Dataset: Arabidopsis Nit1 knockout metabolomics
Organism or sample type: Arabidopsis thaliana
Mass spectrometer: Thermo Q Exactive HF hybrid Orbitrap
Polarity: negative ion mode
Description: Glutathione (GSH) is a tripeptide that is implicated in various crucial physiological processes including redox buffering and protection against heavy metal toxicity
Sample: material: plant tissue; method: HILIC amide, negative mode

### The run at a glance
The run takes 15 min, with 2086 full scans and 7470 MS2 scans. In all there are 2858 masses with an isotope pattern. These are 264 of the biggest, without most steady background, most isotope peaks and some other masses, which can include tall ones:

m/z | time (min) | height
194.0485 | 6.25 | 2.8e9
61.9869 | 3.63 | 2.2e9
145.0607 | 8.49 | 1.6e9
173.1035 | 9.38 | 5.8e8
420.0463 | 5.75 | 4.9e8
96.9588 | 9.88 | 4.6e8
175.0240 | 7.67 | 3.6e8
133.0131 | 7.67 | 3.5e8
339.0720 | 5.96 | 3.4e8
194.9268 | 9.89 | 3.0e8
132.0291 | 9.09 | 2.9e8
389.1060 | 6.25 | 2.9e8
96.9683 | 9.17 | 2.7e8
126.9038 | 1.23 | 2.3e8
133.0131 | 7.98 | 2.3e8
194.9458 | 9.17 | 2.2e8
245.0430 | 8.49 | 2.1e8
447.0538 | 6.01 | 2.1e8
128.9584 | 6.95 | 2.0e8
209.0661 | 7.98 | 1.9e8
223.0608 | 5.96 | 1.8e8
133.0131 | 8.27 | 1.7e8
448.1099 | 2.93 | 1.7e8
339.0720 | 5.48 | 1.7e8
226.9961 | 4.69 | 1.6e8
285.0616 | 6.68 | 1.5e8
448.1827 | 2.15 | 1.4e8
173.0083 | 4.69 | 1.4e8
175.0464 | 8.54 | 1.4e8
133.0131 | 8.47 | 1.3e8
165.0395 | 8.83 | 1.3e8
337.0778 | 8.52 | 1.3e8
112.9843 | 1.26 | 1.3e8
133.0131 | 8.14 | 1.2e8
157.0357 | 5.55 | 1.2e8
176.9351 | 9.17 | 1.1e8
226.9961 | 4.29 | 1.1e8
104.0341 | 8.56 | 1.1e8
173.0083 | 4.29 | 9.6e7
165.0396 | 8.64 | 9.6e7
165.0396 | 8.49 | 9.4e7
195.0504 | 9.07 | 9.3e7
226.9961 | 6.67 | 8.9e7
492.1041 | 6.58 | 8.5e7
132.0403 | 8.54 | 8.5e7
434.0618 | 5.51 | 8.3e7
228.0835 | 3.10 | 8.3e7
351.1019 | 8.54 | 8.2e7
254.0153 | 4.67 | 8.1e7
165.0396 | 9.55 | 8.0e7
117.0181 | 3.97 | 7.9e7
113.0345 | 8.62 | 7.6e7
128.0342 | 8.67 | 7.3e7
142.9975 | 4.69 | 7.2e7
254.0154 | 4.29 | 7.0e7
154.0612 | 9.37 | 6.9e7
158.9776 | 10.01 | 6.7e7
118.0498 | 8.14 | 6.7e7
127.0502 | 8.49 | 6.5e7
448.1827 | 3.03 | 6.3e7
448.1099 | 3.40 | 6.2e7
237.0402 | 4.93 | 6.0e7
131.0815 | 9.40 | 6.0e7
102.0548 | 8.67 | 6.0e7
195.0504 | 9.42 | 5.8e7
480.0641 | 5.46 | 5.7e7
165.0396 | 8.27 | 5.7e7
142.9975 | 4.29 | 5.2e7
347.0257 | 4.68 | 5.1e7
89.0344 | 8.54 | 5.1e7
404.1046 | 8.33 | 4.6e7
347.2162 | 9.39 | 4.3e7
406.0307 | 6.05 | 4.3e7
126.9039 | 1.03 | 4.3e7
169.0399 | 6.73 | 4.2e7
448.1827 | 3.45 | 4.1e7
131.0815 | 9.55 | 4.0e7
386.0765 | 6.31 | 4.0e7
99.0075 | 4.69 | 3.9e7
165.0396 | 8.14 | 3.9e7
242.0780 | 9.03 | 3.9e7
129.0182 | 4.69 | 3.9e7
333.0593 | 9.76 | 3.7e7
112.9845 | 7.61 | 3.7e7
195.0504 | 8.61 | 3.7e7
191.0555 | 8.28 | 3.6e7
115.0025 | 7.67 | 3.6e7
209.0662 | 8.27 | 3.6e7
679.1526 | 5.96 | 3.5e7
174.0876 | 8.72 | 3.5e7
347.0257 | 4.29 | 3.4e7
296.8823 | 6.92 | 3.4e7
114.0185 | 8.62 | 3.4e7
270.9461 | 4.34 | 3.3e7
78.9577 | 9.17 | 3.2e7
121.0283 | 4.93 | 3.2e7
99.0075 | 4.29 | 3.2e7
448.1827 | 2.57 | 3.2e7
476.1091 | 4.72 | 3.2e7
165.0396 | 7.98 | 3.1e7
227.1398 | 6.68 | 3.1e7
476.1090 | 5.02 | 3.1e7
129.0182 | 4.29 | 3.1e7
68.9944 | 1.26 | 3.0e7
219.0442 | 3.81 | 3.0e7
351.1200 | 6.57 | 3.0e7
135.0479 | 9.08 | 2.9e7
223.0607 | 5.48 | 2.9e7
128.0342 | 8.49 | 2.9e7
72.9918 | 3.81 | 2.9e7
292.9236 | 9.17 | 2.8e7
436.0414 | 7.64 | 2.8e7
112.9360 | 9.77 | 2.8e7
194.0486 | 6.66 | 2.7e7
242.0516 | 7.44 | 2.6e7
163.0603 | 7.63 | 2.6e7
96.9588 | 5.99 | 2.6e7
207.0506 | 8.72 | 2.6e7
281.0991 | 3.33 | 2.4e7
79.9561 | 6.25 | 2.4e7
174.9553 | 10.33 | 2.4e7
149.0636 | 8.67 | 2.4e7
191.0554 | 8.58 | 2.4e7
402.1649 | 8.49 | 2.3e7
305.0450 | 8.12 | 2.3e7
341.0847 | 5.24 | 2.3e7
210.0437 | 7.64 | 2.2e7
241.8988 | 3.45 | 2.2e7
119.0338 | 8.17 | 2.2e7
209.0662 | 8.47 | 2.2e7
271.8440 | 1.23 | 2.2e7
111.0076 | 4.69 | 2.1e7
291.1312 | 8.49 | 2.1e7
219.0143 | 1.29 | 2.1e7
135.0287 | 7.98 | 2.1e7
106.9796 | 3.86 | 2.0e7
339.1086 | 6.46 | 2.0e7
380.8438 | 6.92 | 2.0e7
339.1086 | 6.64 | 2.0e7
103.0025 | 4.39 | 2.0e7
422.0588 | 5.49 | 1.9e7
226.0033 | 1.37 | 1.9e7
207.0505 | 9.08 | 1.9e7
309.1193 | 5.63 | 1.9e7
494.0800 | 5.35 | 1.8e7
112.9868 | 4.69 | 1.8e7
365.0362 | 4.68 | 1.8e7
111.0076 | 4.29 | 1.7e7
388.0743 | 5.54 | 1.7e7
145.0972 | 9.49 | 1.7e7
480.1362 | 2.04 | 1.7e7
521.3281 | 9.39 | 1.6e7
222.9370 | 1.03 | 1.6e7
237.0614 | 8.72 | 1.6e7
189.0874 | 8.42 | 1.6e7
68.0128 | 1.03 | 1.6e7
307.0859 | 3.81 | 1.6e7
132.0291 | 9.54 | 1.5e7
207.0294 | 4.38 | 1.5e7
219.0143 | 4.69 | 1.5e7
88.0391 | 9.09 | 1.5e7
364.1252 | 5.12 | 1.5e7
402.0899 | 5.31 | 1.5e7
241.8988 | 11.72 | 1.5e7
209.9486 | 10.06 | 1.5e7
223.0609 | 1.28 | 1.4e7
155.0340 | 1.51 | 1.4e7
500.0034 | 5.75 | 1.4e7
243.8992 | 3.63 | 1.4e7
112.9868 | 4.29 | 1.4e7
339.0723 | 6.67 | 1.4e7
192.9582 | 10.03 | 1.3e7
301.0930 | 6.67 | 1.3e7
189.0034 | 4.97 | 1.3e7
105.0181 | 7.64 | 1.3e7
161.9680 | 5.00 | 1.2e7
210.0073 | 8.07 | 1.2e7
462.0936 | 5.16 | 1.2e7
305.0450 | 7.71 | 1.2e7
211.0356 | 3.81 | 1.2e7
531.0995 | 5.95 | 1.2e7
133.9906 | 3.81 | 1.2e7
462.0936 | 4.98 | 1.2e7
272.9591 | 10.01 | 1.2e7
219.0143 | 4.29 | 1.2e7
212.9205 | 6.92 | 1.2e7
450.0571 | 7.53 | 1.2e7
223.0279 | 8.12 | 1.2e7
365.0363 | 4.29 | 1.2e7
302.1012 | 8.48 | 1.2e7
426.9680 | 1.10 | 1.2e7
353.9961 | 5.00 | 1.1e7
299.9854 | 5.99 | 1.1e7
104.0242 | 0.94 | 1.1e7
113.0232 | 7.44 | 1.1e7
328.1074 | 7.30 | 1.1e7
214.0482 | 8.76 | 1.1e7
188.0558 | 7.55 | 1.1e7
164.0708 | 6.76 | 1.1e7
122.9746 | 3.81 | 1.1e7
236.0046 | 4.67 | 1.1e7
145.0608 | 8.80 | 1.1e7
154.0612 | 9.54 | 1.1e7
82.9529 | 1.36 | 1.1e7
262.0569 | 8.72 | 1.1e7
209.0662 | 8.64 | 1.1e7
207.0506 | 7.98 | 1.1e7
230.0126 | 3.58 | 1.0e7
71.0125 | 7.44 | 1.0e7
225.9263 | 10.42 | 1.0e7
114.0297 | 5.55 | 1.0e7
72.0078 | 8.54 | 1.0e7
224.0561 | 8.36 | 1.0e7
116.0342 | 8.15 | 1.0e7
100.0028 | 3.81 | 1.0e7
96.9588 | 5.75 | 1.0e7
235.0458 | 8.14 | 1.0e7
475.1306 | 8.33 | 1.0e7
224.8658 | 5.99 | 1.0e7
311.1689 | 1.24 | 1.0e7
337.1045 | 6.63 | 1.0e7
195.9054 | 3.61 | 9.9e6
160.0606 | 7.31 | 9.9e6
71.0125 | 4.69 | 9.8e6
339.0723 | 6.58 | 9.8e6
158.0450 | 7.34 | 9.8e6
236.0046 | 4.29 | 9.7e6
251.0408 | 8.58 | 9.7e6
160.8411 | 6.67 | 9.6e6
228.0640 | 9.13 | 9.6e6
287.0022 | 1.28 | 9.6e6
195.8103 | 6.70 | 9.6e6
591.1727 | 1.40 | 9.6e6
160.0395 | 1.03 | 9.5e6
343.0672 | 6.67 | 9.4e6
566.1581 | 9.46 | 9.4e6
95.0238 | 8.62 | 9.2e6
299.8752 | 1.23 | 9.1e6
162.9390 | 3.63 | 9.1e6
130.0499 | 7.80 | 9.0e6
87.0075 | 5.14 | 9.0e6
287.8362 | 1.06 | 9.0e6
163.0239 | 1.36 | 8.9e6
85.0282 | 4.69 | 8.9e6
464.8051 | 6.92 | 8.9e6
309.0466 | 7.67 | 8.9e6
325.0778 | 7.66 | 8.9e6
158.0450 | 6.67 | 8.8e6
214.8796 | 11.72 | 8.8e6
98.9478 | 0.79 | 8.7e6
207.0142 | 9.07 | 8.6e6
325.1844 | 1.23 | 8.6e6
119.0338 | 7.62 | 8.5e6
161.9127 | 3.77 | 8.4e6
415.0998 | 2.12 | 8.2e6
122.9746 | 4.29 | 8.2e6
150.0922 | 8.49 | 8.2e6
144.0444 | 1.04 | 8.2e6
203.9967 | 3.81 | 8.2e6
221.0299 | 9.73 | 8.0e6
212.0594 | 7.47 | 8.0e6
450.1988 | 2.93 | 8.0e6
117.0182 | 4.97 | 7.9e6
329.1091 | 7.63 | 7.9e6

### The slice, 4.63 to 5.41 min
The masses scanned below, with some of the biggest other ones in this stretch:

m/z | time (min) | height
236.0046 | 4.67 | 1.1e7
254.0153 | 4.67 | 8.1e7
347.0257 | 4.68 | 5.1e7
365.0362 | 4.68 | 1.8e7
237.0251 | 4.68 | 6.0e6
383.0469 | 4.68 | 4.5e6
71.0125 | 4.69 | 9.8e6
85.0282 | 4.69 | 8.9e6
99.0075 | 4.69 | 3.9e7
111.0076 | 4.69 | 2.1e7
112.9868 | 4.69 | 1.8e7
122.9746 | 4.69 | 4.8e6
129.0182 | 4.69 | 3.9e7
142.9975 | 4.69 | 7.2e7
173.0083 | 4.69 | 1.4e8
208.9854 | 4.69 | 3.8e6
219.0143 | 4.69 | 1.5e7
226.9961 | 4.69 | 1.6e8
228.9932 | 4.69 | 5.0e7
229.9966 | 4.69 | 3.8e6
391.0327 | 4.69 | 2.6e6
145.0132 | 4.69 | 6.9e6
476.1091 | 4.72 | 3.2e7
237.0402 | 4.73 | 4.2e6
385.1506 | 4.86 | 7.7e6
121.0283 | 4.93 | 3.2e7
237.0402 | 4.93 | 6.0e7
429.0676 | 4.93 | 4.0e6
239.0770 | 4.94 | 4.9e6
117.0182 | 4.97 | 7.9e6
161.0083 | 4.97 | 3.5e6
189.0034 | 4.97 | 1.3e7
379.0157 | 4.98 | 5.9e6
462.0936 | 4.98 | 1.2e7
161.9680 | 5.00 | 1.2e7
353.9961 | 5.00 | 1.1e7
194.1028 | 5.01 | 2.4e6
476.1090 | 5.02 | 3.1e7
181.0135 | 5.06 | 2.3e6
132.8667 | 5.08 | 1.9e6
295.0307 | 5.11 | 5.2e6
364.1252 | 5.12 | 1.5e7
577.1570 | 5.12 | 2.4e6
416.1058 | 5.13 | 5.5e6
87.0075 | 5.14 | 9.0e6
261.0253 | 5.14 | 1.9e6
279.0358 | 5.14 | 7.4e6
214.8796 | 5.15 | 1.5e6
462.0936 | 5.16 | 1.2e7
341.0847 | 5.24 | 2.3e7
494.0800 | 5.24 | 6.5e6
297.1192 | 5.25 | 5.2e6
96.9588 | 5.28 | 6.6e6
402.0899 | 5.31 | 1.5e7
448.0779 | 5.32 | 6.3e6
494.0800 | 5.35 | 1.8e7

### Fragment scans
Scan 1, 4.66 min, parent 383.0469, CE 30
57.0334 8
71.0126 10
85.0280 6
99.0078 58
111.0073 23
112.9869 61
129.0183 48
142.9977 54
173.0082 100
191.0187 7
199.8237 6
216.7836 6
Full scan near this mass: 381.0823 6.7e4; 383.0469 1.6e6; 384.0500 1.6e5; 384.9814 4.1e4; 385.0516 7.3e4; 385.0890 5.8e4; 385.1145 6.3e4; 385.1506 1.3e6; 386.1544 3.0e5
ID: Tentative composition C12H15O14-. (p = 0.82).
Possible structures for C6H8O7 [2M-H]- (probability): 5-[(1S)-1,2-dihydroxyethyl]-3,4,5-trihydroxyfuran-2-one, O=C1OC(O)(C(O)CO)C(O)=C1O (0.19); 5-[(1S)-1,2-dihydroxyethyl]-3,3-dihydroxyoxolane-2,4-dione, O=C1OC(C(O)CO)C(=O)C1(O)O (0.15); 1-(hydroxymethyl)ethane-1,1,2-tricarboxylic acid, O=C(O)CC(CO)(C(=O)O)C(=O)O (0.05); other (0.61)
Annotated peaks: m/z 57.0334 C3H5O-; m/z 71.0126 C3H3O2-; m/z 85.0280 C4H5O2-; m/z 99.0078 C4H3O3-; m/z 111.0073 C5H3O3-; m/z 112.9869 C4HO4-; m/z 129.0183 C5H5O4-; m/z 142.9977 C5H3O5-; m/z 173.0082 C6H5O6-; m/z 191.0187 C6H7O7-

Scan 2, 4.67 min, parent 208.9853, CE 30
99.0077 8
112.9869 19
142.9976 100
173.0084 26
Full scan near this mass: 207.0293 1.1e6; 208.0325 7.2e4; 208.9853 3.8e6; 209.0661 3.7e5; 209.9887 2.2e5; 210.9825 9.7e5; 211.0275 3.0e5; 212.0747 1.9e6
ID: Tentatively Dehydroascorbic acid, O=C1OC(C(O)CO)C(=O)C1=O (C6H6O6, [M+Cl]-). (p = 0.53).
Possible structures for C6H6O6 [M+Cl]- (probability): Dehydroascorbic acid, O=C1OC(C(O)CO)C(=O)C1=O (0.53); other (0.47)
Annotated peaks: m/z 99.0077 C4H3O3-; m/z 112.9869 C4HO4- (C2H5ClO2 lost); m/z 142.9976 C5H3O5- (CH3ClO lost); m/z 173.0084 C6H5O6- (HCl lost)

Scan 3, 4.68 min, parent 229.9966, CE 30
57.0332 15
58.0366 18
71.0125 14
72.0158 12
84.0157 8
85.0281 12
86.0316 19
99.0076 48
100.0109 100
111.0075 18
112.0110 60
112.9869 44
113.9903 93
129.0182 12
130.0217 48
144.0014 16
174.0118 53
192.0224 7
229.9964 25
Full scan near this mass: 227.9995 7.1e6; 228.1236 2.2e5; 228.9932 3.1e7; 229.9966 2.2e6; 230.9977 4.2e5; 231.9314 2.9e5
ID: Fragments with one fitting formula: 111.0075 C5H3O3-, 99.0076 C4H3O3-, 71.0125 C3H3O2-. Formula: undetermined. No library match.

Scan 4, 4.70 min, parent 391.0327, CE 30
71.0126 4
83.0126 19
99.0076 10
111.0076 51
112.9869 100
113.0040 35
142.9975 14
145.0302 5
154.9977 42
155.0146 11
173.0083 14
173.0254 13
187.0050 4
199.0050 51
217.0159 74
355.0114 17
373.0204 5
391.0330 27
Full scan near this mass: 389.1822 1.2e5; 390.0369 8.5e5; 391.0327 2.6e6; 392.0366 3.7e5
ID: Fragments with one fitting formula: 142.9975 C5H3O5-, 111.0076 C5H3O3-, 99.0076 C4H3O3-, 83.0126 C4H3O2-. Formula: undetermined. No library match.

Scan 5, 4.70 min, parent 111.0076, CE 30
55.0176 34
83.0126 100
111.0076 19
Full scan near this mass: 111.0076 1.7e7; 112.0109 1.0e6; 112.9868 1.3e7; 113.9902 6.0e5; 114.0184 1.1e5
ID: C5H3O3-; most likely C5H4O3 as [M-H]-. No structure assigned. (p = 0.87).
Possible structures for C5H4O3 [M-H]- (probability): 3-hydroxy-2H-pyran-2-one, O=c1occcc1O (0.19); 3-Hydroxy-4H-pyran-4-one, O=c1ccocc1O (0.07); 4-hydroxyfuran-3-carbaldehyde, O=Cc1cocc1O (0.06); 5-hydroxyfuran-2-carbaldehyde, O=Cc1ccc(O)o1 (0.04); 5-oxo-2H-furan-3-carbaldehyde, O=CC1=CC(=O)OC1 (0.03); other (0.61)
Annotated peaks: m/z 55.0176 C3H3O- (C2O2 lost); m/z 83.0126 C4H3O2- (CO lost); m/z 111.0076 C5H3O3- (precursor)

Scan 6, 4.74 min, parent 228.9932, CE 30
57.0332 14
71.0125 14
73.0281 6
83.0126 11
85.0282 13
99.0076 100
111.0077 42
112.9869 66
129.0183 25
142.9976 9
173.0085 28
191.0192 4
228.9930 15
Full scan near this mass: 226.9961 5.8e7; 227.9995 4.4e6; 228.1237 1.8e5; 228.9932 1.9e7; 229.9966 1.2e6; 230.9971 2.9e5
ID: Probably not a sample metabolite as such: magnesium adduct ion, MgC9H5N2O2S-. (p = 0.52)

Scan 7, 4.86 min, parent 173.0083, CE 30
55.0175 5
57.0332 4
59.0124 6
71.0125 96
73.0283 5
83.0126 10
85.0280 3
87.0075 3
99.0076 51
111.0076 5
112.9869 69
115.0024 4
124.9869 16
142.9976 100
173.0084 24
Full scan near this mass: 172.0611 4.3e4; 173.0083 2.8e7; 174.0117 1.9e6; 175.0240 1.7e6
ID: Appears at about the same time as scan 2, and the two masses fit one molecule, C6H6O6, as [M+Cl]- there and [M-H]- here. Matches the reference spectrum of Dehydroascorbic acid. Formula C6H6O6, ion [M-H]-, structure O=C1OC(C(O)CO)C(=O)C1=O.
Annotated peaks: m/z 55.0175 C3H3O-; m/z 57.0332 C3H5O-; m/z 59.0124 C2H3O2- acetate or sugar cross-ring ion; m/z 71.0125 C3H3O2-; m/z 73.0283 C3H5O2- (C3O4 lost); m/z 83.0126 C4H3O2- (C2H2O4 lost); m/z 85.0280 C4H5O2- (C2O4 lost); m/z 87.0075 C3H3O3- (C3H2O3 lost); m/z 99.0076 C4H3O3- (C2H2O3 lost); m/z 111.0076 C5H3O3- (CH2O3 lost); m/z 112.9869 C4HO4- (*C1OC(=O)C(=O)C1=O); m/z 115.0024 C4H3O4- (C2H2O2 lost); m/z 142.9976 C5H3O5- (CH2O lost); m/z 173.0084 C6H5O6- (precursor)

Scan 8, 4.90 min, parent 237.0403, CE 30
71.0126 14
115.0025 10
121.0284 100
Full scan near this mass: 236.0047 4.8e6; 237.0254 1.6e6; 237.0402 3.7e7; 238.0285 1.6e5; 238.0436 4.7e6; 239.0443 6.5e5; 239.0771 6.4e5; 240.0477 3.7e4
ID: Tentatively 2-(benzoyloxy)butanedioic acid, O=C(O)CC(OC(=O)c1ccccc1)C(=O)O (C11H10O6, [M-H]-). (p = 0.70). Class: Benzene and substituted derivatives.
Possible structures for C11H10O6 [M-H]- (probability): 2-(benzoyloxy)butanedioic acid, O=C(O)CC(OC(=O)c1ccccc1)C(=O)O (0.70); other (0.30)
Annotated peaks: m/z 71.0126 C3H3O2-; m/z 115.0025 C4H3O4-; m/z 121.0284 C7H5O2-

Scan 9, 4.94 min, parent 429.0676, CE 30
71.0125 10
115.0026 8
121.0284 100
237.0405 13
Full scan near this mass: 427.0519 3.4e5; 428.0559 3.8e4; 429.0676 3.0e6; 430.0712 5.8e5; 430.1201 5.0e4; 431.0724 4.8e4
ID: Fragments with one fitting formula: 115.0026 C4H3O4-, 71.0125 C3H3O2-. Candidate ion formulas, none certain: C18H13N4O9- 0.12. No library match.

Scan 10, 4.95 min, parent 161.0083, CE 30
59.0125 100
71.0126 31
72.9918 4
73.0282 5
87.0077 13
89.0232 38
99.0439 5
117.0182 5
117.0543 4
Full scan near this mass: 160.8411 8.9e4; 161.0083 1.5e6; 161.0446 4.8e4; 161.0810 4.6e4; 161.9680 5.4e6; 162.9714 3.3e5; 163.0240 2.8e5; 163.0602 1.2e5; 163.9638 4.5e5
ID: Tentative composition C5H5O6-. (p = 0.84).
Annotated peaks: m/z 59.0125 C2H3O2-; m/z 71.0126 C3H3O2- (C2H2O4 lost); m/z 73.0282 C3H5O2- (C2O4 lost); m/z 87.0077 C3H3O3- (C2H2O3 lost); m/z 89.0232 C3H5O3- (C2O3 lost); m/z 117.0182 C4H5O4- (CO2 lost)

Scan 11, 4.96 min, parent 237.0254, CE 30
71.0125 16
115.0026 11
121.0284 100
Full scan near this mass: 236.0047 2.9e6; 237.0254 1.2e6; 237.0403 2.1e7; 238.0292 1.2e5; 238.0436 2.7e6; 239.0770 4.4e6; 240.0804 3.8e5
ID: The ion is C7H9O9-. Another ion of the same compound would help confirm this. The spectrum may be mixed.

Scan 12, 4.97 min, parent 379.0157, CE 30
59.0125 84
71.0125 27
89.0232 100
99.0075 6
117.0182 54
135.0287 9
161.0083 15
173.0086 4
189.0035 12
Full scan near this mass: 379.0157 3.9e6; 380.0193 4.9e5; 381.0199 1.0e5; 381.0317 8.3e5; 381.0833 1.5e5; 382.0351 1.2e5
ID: Candidate ion formulas, none certain: C12H11O14- 0.77; C13H15O9S2- 0.13. Top candidate: [M-H]- of C12H12O14. If C12H11O14-: peaks explained: 189.0035 C6H5O7-, 161.0083 C5H5O6-, 135.0287 C4H7O5-, 117.0182 C4H5O4-, 99.0075 C4H3O3-, 89.0232 C3H5O3-, 71.0125 C3H3O2-, 59.0125 C2H3O2-. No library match.

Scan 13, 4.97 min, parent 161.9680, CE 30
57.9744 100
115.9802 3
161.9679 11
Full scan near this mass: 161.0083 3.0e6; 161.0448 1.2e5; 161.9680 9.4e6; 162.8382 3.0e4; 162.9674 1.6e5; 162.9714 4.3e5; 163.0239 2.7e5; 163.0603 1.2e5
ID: Reads as inorganic or metal-containing ion. (p = 0.80)

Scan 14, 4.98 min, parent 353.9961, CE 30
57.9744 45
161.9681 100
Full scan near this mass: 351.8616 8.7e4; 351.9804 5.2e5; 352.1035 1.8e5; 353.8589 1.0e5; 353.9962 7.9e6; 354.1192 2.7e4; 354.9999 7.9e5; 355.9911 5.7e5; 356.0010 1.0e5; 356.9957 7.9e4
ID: Reads as inorganic or metal-containing ion. This scan alone may not settle the call. (p = 0.78)

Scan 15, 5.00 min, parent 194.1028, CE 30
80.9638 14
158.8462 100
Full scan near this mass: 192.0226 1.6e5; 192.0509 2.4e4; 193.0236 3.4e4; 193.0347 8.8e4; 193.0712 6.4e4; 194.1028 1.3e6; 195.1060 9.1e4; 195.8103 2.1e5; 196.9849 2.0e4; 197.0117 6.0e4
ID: Tentative composition C7H16NO5-. This scan alone may not settle the call.

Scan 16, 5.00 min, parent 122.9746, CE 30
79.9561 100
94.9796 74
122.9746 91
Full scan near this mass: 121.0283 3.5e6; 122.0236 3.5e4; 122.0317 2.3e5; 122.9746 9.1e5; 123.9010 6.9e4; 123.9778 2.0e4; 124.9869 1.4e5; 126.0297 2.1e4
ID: C2H3O4S-; most likely C2H4O4S as [M-H]-. No structure assigned. (p = 1.00).
Possible structures for C2H4O4S [M-H]- (probability): Sulfoacetaldehyde, O=CCS(=O)(=O)O (0.39); oxirane-2-sulfonic acid, O=S(=O)(O)C1CO1 (0.04); other (0.57)
Annotated peaks: m/z 94.9796 CH3O3S- (CO lost); m/z 122.9746 C2H3O4S- (precursor)

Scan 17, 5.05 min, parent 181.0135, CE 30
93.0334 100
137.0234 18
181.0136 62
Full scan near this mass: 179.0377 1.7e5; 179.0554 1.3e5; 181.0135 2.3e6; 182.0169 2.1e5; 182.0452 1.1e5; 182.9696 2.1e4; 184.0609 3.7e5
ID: C8H5O5-; most likely C8H6O5 as [M-H]-. No structure assigned. (p = 0.86).
Possible structures for C8H6O5 [M-H]- (probability): 2-hydroxyisophthalic acid, O=C(O)c1cccc(C(=O)O)c1O (0.22); 4-Hydroxyisophthalic acid, O=C(O)c1ccc(O)c(C(=O)O)c1 (0.08); 5-Hydroxyisophthalic acid, O=C(O)c1cc(O)cc(C(=O)O)c1 (0.07); 3-Hydroxyphthalic acid, O=C(O)c1cccc(O)c1C(=O)O (0.06); 2-Hydroxyterephthalic acid, O=C(O)c1ccc(C(=O)O)c(O)c1 (0.05); other (0.52)
Annotated peaks: m/z 93.0334 C6H5O- (C2O4 lost); m/z 137.0234 C7H5O3- (CO2 lost); m/z 181.0136 C8H5O5- (precursor)

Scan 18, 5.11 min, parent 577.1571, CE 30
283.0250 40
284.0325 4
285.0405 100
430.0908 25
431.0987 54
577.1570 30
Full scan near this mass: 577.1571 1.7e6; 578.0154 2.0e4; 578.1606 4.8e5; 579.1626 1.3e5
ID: Likely Kaempferitrin, CC1OC(Oc2cc(O)c3c(=O)c(OC4OC(C)C(O)C(O)C4O)c(-c4ccc(O)cc4)oc3c2)C(O)C(O)C1O or a close isomer (C27H30O14, [M-H]-).

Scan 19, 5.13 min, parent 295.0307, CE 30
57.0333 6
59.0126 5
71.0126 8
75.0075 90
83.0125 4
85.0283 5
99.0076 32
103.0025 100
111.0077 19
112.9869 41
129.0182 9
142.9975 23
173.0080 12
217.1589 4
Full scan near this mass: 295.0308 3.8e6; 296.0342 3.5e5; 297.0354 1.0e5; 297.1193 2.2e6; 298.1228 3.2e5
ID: C9H11O11-; most likely C9H12O11 as [M-H]-. No structure assigned. (p = 0.82).
Annotated peaks: m/z 57.0333 C3H5O-; m/z 59.0126 C2H3O2-; m/z 71.0126 C3H3O2-; m/z 75.0075 C2H3O3-; m/z 83.0125 C4H3O2-; m/z 85.0283 C4H5O2-; m/z 99.0076 C4H3O3-; m/z 103.0025 C3H3O4-; m/z 111.0077 C5H3O3-; m/z 112.9869 C4HO4-; m/z 129.0182 C5H5O4-; m/z 142.9975 C5H3O5-; m/z 173.0080 C6H5O6-

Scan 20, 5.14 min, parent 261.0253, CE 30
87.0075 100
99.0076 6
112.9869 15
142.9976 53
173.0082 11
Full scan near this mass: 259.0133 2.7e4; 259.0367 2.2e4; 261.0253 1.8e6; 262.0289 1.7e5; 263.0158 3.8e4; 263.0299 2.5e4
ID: C9H9O9-; most likely C9H10O9 as [M-H]-. No structure assigned. (p = 0.86).
Annotated peaks: m/z 87.0075 C3H3O3-; m/z 99.0076 C4H3O3-; m/z 112.9869 C4HO4-; m/z 142.9976 C5H3O5-; m/z 173.0082 C6H5O6- (C3H4O3 lost)

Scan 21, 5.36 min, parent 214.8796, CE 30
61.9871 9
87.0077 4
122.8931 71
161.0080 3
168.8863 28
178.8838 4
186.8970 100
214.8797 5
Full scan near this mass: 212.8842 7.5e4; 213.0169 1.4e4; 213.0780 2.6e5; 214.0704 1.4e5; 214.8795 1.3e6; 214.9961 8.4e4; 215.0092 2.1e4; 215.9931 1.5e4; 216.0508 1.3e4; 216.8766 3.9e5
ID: Reads as inorganic or metal-containing ion. (p = 0.80)

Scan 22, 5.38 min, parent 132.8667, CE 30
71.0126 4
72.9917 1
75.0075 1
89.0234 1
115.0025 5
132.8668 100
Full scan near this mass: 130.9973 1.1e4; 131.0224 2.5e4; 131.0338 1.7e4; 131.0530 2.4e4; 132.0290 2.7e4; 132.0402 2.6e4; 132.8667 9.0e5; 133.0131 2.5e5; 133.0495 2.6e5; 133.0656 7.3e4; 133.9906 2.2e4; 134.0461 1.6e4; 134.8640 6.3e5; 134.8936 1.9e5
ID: Formula: undetermined. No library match.

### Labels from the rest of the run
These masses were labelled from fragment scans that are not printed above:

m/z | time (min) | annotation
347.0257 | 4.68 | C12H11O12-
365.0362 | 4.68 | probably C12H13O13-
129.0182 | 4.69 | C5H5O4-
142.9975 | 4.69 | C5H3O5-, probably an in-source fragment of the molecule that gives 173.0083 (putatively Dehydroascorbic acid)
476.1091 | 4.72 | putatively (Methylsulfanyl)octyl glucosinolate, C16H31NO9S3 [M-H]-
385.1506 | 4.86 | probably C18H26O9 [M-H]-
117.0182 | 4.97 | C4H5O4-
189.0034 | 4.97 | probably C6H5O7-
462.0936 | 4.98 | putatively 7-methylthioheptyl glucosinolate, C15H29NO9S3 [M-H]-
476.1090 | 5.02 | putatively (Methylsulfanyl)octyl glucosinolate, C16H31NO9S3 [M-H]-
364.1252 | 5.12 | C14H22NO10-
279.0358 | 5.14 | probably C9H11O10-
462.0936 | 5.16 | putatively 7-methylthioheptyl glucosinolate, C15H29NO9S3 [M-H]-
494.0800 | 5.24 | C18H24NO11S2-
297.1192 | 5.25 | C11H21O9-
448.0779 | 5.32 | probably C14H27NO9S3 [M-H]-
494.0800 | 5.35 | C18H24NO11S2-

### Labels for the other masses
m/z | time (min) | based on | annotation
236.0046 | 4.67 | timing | probably [M+NO3]- of the molecule that gives 173.0083 (putatively Dehydroascorbic acid)
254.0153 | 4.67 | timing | probably [M+NO3]- of the molecule that gives 237.0251 (C6H8O7)
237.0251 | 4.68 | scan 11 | probably C7H9O9- (the spectrum may be mixed), which with 226.9961 and 254.0153 fits [M+HCOO]- of C6H8O7
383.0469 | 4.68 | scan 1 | tentatively C12H15O14-
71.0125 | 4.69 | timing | probably an in-source fragment of the molecule that gives 173.0083 (putatively Dehydroascorbic acid)
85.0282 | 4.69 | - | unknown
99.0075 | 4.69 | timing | probably an in-source fragment of the molecule that gives 173.0083 (putatively Dehydroascorbic acid)
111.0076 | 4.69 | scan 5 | probably C5H4O3 [M-H]-
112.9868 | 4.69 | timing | probably an in-source fragment of the molecule that gives 173.0083 (putatively Dehydroascorbic acid)
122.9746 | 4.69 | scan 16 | probably C2H4O4S [M-H]-
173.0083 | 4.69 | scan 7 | putatively Dehydroascorbic acid, C6H6O6 [M-H]-
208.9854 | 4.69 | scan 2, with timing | probably [M+Cl]- of the molecule that gives 173.0083 (putatively Dehydroascorbic acid)
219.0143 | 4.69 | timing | probably [M+HCOO]- of the molecule that gives 173.0083 (putatively Dehydroascorbic acid)
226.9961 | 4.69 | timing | probably [M+Cl]- of the molecule that gives 237.0251 (C6H8O7)
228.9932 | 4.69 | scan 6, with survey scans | probably an isotope peak of 226.9961
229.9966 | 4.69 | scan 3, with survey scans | probably an isotope peak of 226.9961
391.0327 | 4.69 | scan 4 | unknown
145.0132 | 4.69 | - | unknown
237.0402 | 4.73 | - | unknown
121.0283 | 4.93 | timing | probably an in-source fragment of the molecule that gives 237.0402 (tentatively 2-(benzoyloxy)butanedioic acid)
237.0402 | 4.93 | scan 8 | tentatively 2-(benzoyloxy)butanedioic acid, C11H10O6 [M-H]-
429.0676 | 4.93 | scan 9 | unknown
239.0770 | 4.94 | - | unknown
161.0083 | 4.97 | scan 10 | tentatively C5H5O6-
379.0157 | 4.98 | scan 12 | unknown
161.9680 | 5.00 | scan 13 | probably an inorganic or metal-containing ion
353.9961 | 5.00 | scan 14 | probably an inorganic or metal-containing ion
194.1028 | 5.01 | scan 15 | tentatively C7H16NO5-
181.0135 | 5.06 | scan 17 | probably C8H6O5 [M-H]-
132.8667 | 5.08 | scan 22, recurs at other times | unknown (perhaps background, or a peak's tail)
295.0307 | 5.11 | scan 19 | probably C9H12O11 [M-H]-
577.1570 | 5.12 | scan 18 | likely Kaempferitrin or an isomer, C27H30O14 [M-H]-
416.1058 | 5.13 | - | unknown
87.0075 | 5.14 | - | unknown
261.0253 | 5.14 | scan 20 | probably C9H10O9 [M-H]-
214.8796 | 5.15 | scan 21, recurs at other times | probably an inorganic or metal-containing ion (perhaps background, or a peak's tail)
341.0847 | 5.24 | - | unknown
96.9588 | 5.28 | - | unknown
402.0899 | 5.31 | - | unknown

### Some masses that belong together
- At 4.68 min, 3 masses probably come from one molecule, C6H8O7: 237.0251 [M+HCOO]-, 226.9961 [M+Cl]- and 254.0153 [M+NO3]-.
- At 4.69 min, 8 masses probably come from one molecule, putatively Dehydroascorbic acid (C6H6O6): 173.0083 [M-H]-, 219.0143 [M+HCOO]-, 208.9854 [M+Cl]-, 236.0046 [M+NO3]-, 71.0125 fragment, 99.0075 fragment, 112.9868 fragment and 142.9975 fragment.
- At 4.93 min, 2 masses probably come from one molecule, tentatively 2-(benzoyloxy)butanedioic acid (C11H10O6): 237.0402 [M-H]- and 121.0283 fragment.